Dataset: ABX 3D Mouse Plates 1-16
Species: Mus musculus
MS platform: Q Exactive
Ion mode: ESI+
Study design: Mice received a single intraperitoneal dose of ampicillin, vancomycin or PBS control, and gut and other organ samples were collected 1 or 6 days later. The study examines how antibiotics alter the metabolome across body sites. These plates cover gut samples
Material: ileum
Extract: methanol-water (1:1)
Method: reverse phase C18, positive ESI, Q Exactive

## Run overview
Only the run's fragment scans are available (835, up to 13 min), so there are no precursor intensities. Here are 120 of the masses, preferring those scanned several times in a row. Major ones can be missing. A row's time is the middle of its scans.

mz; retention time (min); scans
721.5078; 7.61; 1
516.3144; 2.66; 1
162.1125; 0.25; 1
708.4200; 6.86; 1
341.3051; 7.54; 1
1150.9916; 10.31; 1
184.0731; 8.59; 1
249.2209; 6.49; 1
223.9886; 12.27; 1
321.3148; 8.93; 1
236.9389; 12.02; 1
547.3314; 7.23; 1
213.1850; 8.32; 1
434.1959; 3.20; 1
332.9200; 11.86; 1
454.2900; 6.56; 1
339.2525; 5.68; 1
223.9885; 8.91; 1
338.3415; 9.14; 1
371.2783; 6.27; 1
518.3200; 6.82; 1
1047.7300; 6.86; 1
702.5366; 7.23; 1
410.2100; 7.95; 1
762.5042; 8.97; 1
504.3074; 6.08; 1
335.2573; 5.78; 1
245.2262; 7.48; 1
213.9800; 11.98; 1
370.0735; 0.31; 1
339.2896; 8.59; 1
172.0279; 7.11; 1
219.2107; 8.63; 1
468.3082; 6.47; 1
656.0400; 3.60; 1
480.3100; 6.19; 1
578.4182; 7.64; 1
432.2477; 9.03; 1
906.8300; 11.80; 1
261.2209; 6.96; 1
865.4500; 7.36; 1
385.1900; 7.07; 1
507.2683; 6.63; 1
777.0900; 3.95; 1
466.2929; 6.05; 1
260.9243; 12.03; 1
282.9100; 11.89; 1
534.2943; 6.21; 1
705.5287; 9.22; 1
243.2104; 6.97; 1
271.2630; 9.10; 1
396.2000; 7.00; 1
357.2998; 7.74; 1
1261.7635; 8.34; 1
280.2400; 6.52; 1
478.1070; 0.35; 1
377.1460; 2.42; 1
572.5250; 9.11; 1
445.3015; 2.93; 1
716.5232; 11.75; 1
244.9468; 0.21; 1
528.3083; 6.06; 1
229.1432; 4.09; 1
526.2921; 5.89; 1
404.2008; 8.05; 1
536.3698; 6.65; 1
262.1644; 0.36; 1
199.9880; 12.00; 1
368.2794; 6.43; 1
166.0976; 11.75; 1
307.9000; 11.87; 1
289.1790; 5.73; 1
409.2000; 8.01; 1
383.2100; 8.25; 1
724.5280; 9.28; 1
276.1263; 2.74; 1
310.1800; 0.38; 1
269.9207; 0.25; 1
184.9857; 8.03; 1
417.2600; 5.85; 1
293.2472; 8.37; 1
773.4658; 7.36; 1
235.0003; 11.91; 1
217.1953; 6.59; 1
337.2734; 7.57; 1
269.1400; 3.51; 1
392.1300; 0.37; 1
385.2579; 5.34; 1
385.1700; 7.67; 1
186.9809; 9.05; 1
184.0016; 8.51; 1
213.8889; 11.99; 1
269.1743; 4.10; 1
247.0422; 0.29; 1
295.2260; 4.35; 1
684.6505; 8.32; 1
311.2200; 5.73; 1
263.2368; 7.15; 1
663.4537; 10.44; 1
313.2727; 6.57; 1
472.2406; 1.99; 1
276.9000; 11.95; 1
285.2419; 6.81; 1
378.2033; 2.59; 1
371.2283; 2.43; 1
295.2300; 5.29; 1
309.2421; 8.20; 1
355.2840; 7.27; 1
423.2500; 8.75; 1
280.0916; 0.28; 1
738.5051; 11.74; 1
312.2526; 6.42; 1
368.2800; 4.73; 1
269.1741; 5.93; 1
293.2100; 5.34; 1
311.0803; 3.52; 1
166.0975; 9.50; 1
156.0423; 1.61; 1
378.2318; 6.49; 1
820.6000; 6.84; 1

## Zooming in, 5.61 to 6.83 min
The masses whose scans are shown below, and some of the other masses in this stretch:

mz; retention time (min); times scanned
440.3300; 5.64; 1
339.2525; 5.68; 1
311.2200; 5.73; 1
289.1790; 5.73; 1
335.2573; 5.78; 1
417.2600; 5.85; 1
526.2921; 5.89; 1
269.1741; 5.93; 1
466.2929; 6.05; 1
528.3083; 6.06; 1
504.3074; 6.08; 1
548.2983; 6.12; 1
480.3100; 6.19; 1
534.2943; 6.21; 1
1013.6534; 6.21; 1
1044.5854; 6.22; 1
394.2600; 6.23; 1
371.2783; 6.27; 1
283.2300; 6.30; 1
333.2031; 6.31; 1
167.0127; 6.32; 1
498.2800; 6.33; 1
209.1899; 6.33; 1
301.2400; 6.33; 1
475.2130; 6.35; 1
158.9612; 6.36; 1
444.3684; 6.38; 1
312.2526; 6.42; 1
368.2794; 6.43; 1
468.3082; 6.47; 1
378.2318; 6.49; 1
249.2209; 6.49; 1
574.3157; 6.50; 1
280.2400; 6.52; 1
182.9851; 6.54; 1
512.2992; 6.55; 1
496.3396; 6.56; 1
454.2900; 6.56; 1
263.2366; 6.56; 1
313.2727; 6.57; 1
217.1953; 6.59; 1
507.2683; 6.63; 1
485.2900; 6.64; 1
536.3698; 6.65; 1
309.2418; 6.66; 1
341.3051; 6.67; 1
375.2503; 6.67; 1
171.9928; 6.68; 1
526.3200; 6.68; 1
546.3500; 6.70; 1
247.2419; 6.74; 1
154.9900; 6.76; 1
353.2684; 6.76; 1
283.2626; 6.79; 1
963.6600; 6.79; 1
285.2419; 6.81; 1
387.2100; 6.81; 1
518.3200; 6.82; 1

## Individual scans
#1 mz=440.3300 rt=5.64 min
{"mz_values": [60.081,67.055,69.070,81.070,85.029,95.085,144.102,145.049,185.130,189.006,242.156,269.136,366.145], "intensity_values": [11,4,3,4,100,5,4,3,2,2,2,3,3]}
Small ions: 95.085 C7H11+, 85.029 C4H5O2+, 60.081 C3H10N+. Commonly read as 85.029 (the acylcarnitine marker), though other structures fit. Candidate ion formulas, none certain: C24H46N3O2S+ 0.17. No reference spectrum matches.

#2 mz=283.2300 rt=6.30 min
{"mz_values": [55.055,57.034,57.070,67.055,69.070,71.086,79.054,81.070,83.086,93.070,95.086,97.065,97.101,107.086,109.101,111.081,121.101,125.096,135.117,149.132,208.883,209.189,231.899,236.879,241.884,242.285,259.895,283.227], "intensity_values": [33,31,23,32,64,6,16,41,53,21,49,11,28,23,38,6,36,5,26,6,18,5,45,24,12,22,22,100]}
Small ions: 83.086 C6H11+, 81.070 C6H9+, 79.054 C6H7+, 71.086 C5H11+, 69.070 C5H9+, 67.055 C5H7+, 57.070 C4H9+, 57.034 C3H5O+, 55.055 C4H7+. No formula scored well. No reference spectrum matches.

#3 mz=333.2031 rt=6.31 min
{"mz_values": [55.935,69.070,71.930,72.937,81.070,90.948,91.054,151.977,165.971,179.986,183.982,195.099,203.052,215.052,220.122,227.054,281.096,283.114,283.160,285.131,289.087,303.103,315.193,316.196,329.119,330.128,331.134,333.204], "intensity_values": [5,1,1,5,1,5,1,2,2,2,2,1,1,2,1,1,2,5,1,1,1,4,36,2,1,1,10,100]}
C18H30NaO4+; most likely C18H30O4 as [M+Na]+. No structure assigned. A better scan would help confirm this. (p = 0.91).
Peak formulas, by exact mass: 315.193 = C18H28NaO3+ (loss of H2O) | 333.204 = C18H30NaO4+ (precursor)

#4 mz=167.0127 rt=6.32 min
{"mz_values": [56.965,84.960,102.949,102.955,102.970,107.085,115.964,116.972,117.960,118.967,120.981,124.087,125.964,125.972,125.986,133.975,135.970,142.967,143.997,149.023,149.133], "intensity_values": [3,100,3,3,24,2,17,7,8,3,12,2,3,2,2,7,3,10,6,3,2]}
Reads as inorganic or metal-containing ion. (p = 0.80)

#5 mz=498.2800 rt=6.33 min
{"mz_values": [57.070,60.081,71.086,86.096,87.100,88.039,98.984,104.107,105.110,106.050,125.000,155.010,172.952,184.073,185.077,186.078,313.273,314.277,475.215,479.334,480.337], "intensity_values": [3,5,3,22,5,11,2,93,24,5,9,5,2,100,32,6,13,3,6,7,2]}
A weak lead: LPS 16:0, C22H44NO9P, [M+H]+. A better scan would help confirm this. (p = 0.51).
Peak formulas, by exact mass: 60.081 = C3H10N+ | 86.096 = C5H12N+ | 88.039 = C3H6NO2+ | 104.107 = C5H14NO+ | 106.050 = C3H8NO3+ | 125.000 = C2H6O4P+ | 155.010 = C3H8O5P+ | 184.073 = C5H15NO4P+ | 313.273 = C19H37O3+

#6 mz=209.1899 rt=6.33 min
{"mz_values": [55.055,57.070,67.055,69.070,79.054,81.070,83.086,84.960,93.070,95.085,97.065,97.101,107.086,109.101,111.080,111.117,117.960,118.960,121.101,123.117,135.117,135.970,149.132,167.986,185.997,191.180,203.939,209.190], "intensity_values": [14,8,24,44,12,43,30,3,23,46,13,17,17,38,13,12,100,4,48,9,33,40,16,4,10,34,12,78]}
Ion formula C14H25O+; adduct and structure open. (p = 1.00).
Peak formulas, by exact mass: 55.055 = C4H7+ | 57.070 = C4H9+ | 67.055 = C5H7+ | 69.070 = C5H9+ | 79.054 = C6H7+ | 81.070 = C6H9+ | 83.086 = C6H11+ | 93.070 = C7H9+ | 95.085 = C7H11+ | 97.065 = C6H9O+ | 97.101 = C7H13+ | 107.086 = C8H11+ | 109.101 = C8H13+ | 111.080 = C7H11O+ (loss of C7H14) | 111.117 = C8H15+ (loss of C6H10O) | 121.101 = C9H13+ (loss of C5H12O) | 123.117 = C9H15+ (loss of C5H10O) | 135.117 = C10H15+ (loss of C4H10O) | 149.132 = C11H17+ (loss of C3H8O) | 191.180 = C14H23+ (loss of H2O) | 209.190 = C14H25O+ (precursor)

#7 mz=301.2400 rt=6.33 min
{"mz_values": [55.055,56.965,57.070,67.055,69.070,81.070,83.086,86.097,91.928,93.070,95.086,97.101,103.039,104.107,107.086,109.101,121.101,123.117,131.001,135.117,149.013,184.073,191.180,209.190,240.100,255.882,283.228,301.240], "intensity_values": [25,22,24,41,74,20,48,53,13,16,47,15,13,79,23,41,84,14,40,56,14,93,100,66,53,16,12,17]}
Small ions: 123.117 C9H15+, 109.101 C8H13+, 97.101 C7H13+, 95.086 C7H11+, 93.070 C7H9+, 86.097 C5H12N+, 83.086 C6H11+, 81.070 C6H9+, 69.070 C5H9+, 67.055 C5H7+, 57.070 C4H9+, 55.055 C4H7+. No formula scored well. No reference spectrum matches.

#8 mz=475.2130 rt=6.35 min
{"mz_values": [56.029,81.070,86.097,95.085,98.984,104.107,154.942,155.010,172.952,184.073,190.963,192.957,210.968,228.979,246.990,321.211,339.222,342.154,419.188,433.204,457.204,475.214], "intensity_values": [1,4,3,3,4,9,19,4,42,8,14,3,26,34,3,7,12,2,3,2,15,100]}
Neutral losses: H2O to 457.204. Small ions: 104.107 C5H14NO+, 95.085 C7H11+, 86.097 C5H12N+, 81.070 C6H9+. Commonly read as 104.107 (choline), though other structures fit. No formula scored well. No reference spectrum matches.

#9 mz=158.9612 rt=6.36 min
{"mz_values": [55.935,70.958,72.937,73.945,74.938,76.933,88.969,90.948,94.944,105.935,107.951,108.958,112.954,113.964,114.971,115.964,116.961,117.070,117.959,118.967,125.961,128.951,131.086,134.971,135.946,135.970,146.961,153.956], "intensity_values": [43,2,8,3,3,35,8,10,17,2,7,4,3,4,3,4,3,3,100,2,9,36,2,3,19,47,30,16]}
Reads as inorganic or metal-containing ion. (p = 0.80)

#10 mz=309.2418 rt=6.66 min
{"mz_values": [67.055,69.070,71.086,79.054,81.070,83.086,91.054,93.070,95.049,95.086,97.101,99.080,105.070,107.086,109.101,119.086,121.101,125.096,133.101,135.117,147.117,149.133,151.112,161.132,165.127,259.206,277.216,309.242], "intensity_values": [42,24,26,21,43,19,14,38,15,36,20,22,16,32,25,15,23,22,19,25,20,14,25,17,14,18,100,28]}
A weak lead: FA 18:3;O methyl ester, C19H32O3, [M+H]+. (p = 0.63).
Peak formulas, by exact mass: 67.055 = C5H7+ | 69.070 = C5H9+ | 71.086 = C5H11+ | 79.054 = C6H7+ | 81.070 = C6H9+ | 83.086 = C6H11+ | 91.054 = C7H7+ | 93.070 = C7H9+ | 95.049 = C6H7O+ | 95.086 = C7H11+ | 97.101 = C7H13+ | 99.080 = C6H11O+ | 105.070 = C8H9+ | 107.086 = C8H11+ | 109.101 = C8H13+ | 119.086 = C9H11+ | 121.101 = C9H13+ | 125.096 = C8H13O+ | 133.101 = C10H13+ | 135.117 = C10H15+ | 147.117 = C11H15+ | 149.133 = C11H17+ | 151.112 = C10H15O+ | 161.132 = C12H17+ | 165.127 = C11H17O+ | 259.206 = C18H27O+ | 277.216 = C18H29O2+ (loss of CH4O) | 309.242 = C19H33O3+ (precursor)

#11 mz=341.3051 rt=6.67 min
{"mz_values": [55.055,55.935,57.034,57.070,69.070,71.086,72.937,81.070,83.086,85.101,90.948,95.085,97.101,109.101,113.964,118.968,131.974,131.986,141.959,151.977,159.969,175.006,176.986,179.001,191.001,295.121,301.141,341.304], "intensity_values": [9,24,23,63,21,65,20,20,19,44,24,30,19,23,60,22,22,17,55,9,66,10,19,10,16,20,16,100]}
Ion formula C21H41O3+; adduct and structure open.

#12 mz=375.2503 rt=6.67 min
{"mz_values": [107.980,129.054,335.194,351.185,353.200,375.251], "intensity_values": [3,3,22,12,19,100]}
Ion formula C21H36NaO4+; adduct and structure open. This ion alone may not settle the call.

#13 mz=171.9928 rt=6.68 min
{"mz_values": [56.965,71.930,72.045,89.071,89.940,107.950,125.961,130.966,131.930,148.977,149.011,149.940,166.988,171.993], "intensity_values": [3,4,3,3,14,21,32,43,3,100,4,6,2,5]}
Reads as inorganic or metal-containing ion. (p = 0.80)

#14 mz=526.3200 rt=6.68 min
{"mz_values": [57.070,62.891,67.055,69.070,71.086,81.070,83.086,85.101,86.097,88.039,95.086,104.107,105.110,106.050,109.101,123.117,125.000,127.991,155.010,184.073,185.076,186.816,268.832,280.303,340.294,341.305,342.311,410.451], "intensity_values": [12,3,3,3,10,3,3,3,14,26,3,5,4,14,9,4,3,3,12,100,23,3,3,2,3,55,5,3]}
Small ions: 109.101 C8H13+, 106.050 C3H8NO3+, 88.039 C3H6NO2+, 86.097 C5H12N+, 71.086 C5H11+, 57.070 C4H9+. No formula scored well. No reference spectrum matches.

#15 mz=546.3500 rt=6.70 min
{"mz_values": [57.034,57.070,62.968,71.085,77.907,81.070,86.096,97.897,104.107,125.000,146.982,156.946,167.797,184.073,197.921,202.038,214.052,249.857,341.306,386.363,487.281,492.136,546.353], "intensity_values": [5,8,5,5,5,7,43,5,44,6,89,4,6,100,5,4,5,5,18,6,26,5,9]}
Ion formula C26H54NNaO7P+; adduct and structure open. (p = 0.93). Class: Glycerophospholipids. A better scan would help confirm this.
Peak formulas, by exact mass: 57.034 = C3H5O+ | 57.070 = C4H9+ | 71.085 = C5H11+ | 81.070 = C6H9+ | 86.096 = C5H12N+ | 104.107 = C5H14NO+ | 146.982 = C2H5NaO4P+ | 341.306 = C21H41O3+ | 386.363 = C23H48NO3+ | 487.281 = C23H45NaO7P+ (loss of C3H9N) | 546.353 = C26H54NNaO7P+ (precursor)

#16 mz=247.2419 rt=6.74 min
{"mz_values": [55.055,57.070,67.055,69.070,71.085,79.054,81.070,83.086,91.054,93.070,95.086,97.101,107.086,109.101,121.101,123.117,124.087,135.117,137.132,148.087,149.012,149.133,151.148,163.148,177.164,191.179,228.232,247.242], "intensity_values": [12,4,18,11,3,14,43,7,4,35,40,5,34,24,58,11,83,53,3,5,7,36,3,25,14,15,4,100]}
Ion formula C18H31+; adduct and structure open. (p = 1.00).
Peak formulas, by exact mass: 55.055 = C4H7+ | 57.070 = C4H9+ | 67.055 = C5H7+ | 69.070 = C5H9+ | 79.054 = C6H7+ | 81.070 = C6H9+ | 83.086 = C6H11+ | 91.054 = C7H7+ | 93.070 = C7H9+ | 95.086 = C7H11+ | 97.101 = C7H13+ | 107.086 = C8H11+ | 109.101 = C8H13+ | 121.101 = C9H13+ | 123.117 = C9H15+ | 135.117 = C10H15+ | 137.132 = C10H17+ | 149.133 = C11H17+ (loss of C7H14) | 163.148 = C12H19+ (loss of C6H12) | 177.164 = C13H21+ (loss of C5H10) | 191.179 = C14H23+ (loss of C4H8) | 247.242 = C18H31+ (precursor)

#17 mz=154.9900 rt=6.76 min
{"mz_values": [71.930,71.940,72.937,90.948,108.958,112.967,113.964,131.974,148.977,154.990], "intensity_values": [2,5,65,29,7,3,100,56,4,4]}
Reads as inorganic or metal-containing ion. (p = 0.80)

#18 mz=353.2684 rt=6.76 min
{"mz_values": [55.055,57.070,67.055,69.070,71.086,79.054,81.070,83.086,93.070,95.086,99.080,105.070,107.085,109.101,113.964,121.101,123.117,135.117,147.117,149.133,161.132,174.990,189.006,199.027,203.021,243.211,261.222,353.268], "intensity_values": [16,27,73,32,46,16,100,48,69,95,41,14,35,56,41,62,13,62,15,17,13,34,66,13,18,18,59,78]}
A weak lead: MG 18:3, C21H36O4, [M+H]+. (p = 0.55).
Peak formulas, by exact mass: 55.055 = C4H7+ | 57.070 = C4H9+ | 67.055 = C5H7+ | 69.070 = C5H9+ | 71.086 = C5H11+ | 79.054 = C6H7+ | 81.070 = C6H9+ | 83.086 = C6H11+ | 93.070 = C7H9+ | 95.086 = C7H11+ | 99.080 = C6H11O+ | 105.070 = C8H9+ | 107.085 = C8H11+ | 109.101 = C8H13+ | 121.101 = C9H13+ | 123.117 = C9H15+ | 135.117 = C10H15+ | 147.117 = C11H15+ | 149.133 = C11H17+ | 161.132 = C12H17+ | 243.211 = C18H27+ | 261.222 = C18H29O+ (loss of C3H8O3) | 353.268 = C21H37O4+ (precursor)

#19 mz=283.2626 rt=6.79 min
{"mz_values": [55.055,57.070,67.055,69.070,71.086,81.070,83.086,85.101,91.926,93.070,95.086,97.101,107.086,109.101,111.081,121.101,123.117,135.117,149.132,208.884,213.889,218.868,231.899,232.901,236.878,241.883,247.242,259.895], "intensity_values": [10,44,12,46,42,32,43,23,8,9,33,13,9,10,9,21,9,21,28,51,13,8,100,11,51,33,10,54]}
Tentative composition C18H35O2+. (p = 0.76).
Peak formulas, by exact mass: 55.055 = C4H7+ | 57.070 = C4H9+ | 67.055 = C5H7+ | 69.070 = C5H9+ | 71.086 = C5H11+ | 81.070 = C6H9+ | 83.086 = C6H11+ | 85.101 = C6H13+ | 93.070 = C7H9+ | 95.086 = C7H11+ | 97.101 = C7H13+ | 107.086 = C8H11+ | 109.101 = C8H13+ | 111.081 = C7H11O+ | 121.101 = C9H13+ | 123.117 = C9H15+ | 135.117 = C10H15+ | 149.132 = C11H17+ | 247.242 = C18H31+ (loss of 2 H2O)

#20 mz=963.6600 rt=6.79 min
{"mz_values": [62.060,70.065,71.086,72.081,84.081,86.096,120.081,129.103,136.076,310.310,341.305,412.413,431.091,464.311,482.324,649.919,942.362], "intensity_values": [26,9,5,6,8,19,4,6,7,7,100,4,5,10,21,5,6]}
Small ions: 136.076 C8H10NO+, 129.103 C6H13N2O+, 86.096 C5H12N+, 84.081 C5H10N+, 72.081 C4H10N+, 70.065 C4H8N+, 62.060 C2H8NO+. Commonly read as 86.096 (leucine or isoleucine immonium), though other structures fit. No formula scored well. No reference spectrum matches.

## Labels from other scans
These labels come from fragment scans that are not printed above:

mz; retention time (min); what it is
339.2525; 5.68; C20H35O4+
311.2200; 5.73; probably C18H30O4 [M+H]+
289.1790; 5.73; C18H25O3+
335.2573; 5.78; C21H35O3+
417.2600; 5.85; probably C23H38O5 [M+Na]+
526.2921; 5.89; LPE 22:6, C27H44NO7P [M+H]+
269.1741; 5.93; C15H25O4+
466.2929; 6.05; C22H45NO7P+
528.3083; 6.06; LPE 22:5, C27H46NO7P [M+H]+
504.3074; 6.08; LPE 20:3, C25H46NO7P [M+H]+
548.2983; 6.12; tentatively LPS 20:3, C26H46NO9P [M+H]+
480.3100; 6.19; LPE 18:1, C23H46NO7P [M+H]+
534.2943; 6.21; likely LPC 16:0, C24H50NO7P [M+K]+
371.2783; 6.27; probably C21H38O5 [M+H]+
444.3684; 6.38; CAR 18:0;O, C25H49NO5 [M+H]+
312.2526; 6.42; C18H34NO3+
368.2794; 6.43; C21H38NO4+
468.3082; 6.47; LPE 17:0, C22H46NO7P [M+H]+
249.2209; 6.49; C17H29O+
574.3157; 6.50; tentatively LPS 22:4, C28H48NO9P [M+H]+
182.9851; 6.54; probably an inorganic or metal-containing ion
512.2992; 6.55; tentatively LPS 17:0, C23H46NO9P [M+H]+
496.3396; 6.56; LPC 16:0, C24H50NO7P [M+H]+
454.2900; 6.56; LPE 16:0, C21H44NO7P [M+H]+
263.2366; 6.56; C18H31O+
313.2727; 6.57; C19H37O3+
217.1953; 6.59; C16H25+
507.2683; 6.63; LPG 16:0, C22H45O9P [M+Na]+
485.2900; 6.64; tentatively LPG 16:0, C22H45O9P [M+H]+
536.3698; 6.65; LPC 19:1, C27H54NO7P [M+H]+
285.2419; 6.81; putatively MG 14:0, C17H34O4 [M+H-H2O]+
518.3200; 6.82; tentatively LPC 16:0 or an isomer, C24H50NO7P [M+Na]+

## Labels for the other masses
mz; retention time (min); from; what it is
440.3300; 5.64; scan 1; not assigned
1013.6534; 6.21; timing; probably [2M+Na]+ of the molecule that gives 534.2943 (likely LPC 16:0)
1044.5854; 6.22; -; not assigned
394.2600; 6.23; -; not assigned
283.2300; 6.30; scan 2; not assigned
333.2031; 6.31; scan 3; probably C18H30O4 [M+Na]+
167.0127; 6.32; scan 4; probably an inorganic or metal-containing ion
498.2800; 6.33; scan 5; tentatively LPS 16:0, C22H44NO9P [M+H]+
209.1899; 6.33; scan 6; C14H25O+
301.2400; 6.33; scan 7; not assigned
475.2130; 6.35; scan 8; not assigned
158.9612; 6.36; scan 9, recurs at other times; probably an inorganic or metal-containing ion (perhaps background, or a peak's tail)
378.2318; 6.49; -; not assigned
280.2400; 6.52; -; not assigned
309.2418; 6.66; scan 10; tentatively FA 18:3;O methyl ester, C19H32O3 [M+H]+
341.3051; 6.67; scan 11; probably C21H41O3+
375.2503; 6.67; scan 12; probably C21H36NaO4+
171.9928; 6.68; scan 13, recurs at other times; probably an inorganic or metal-containing ion (perhaps background, or a peak's tail)
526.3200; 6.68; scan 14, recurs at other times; not assigned (perhaps background, or a peak's tail)
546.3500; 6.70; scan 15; probably C26H54NNaO7P+
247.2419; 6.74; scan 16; C18H31+
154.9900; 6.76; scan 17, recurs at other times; probably an inorganic or metal-containing ion (perhaps background, or a peak's tail)
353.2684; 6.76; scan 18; tentatively MG 18:3, C21H36O4 [M+H]+
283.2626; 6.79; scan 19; tentatively C18H35O2+
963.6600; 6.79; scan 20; not assigned
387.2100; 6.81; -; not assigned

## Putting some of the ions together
- At 6.21 min, 2 masses probably come from one molecule, likely LPC 16:0 (C24H50NO7P): 534.2943 [M+K]+ and 1013.6534 [2M+Na]+.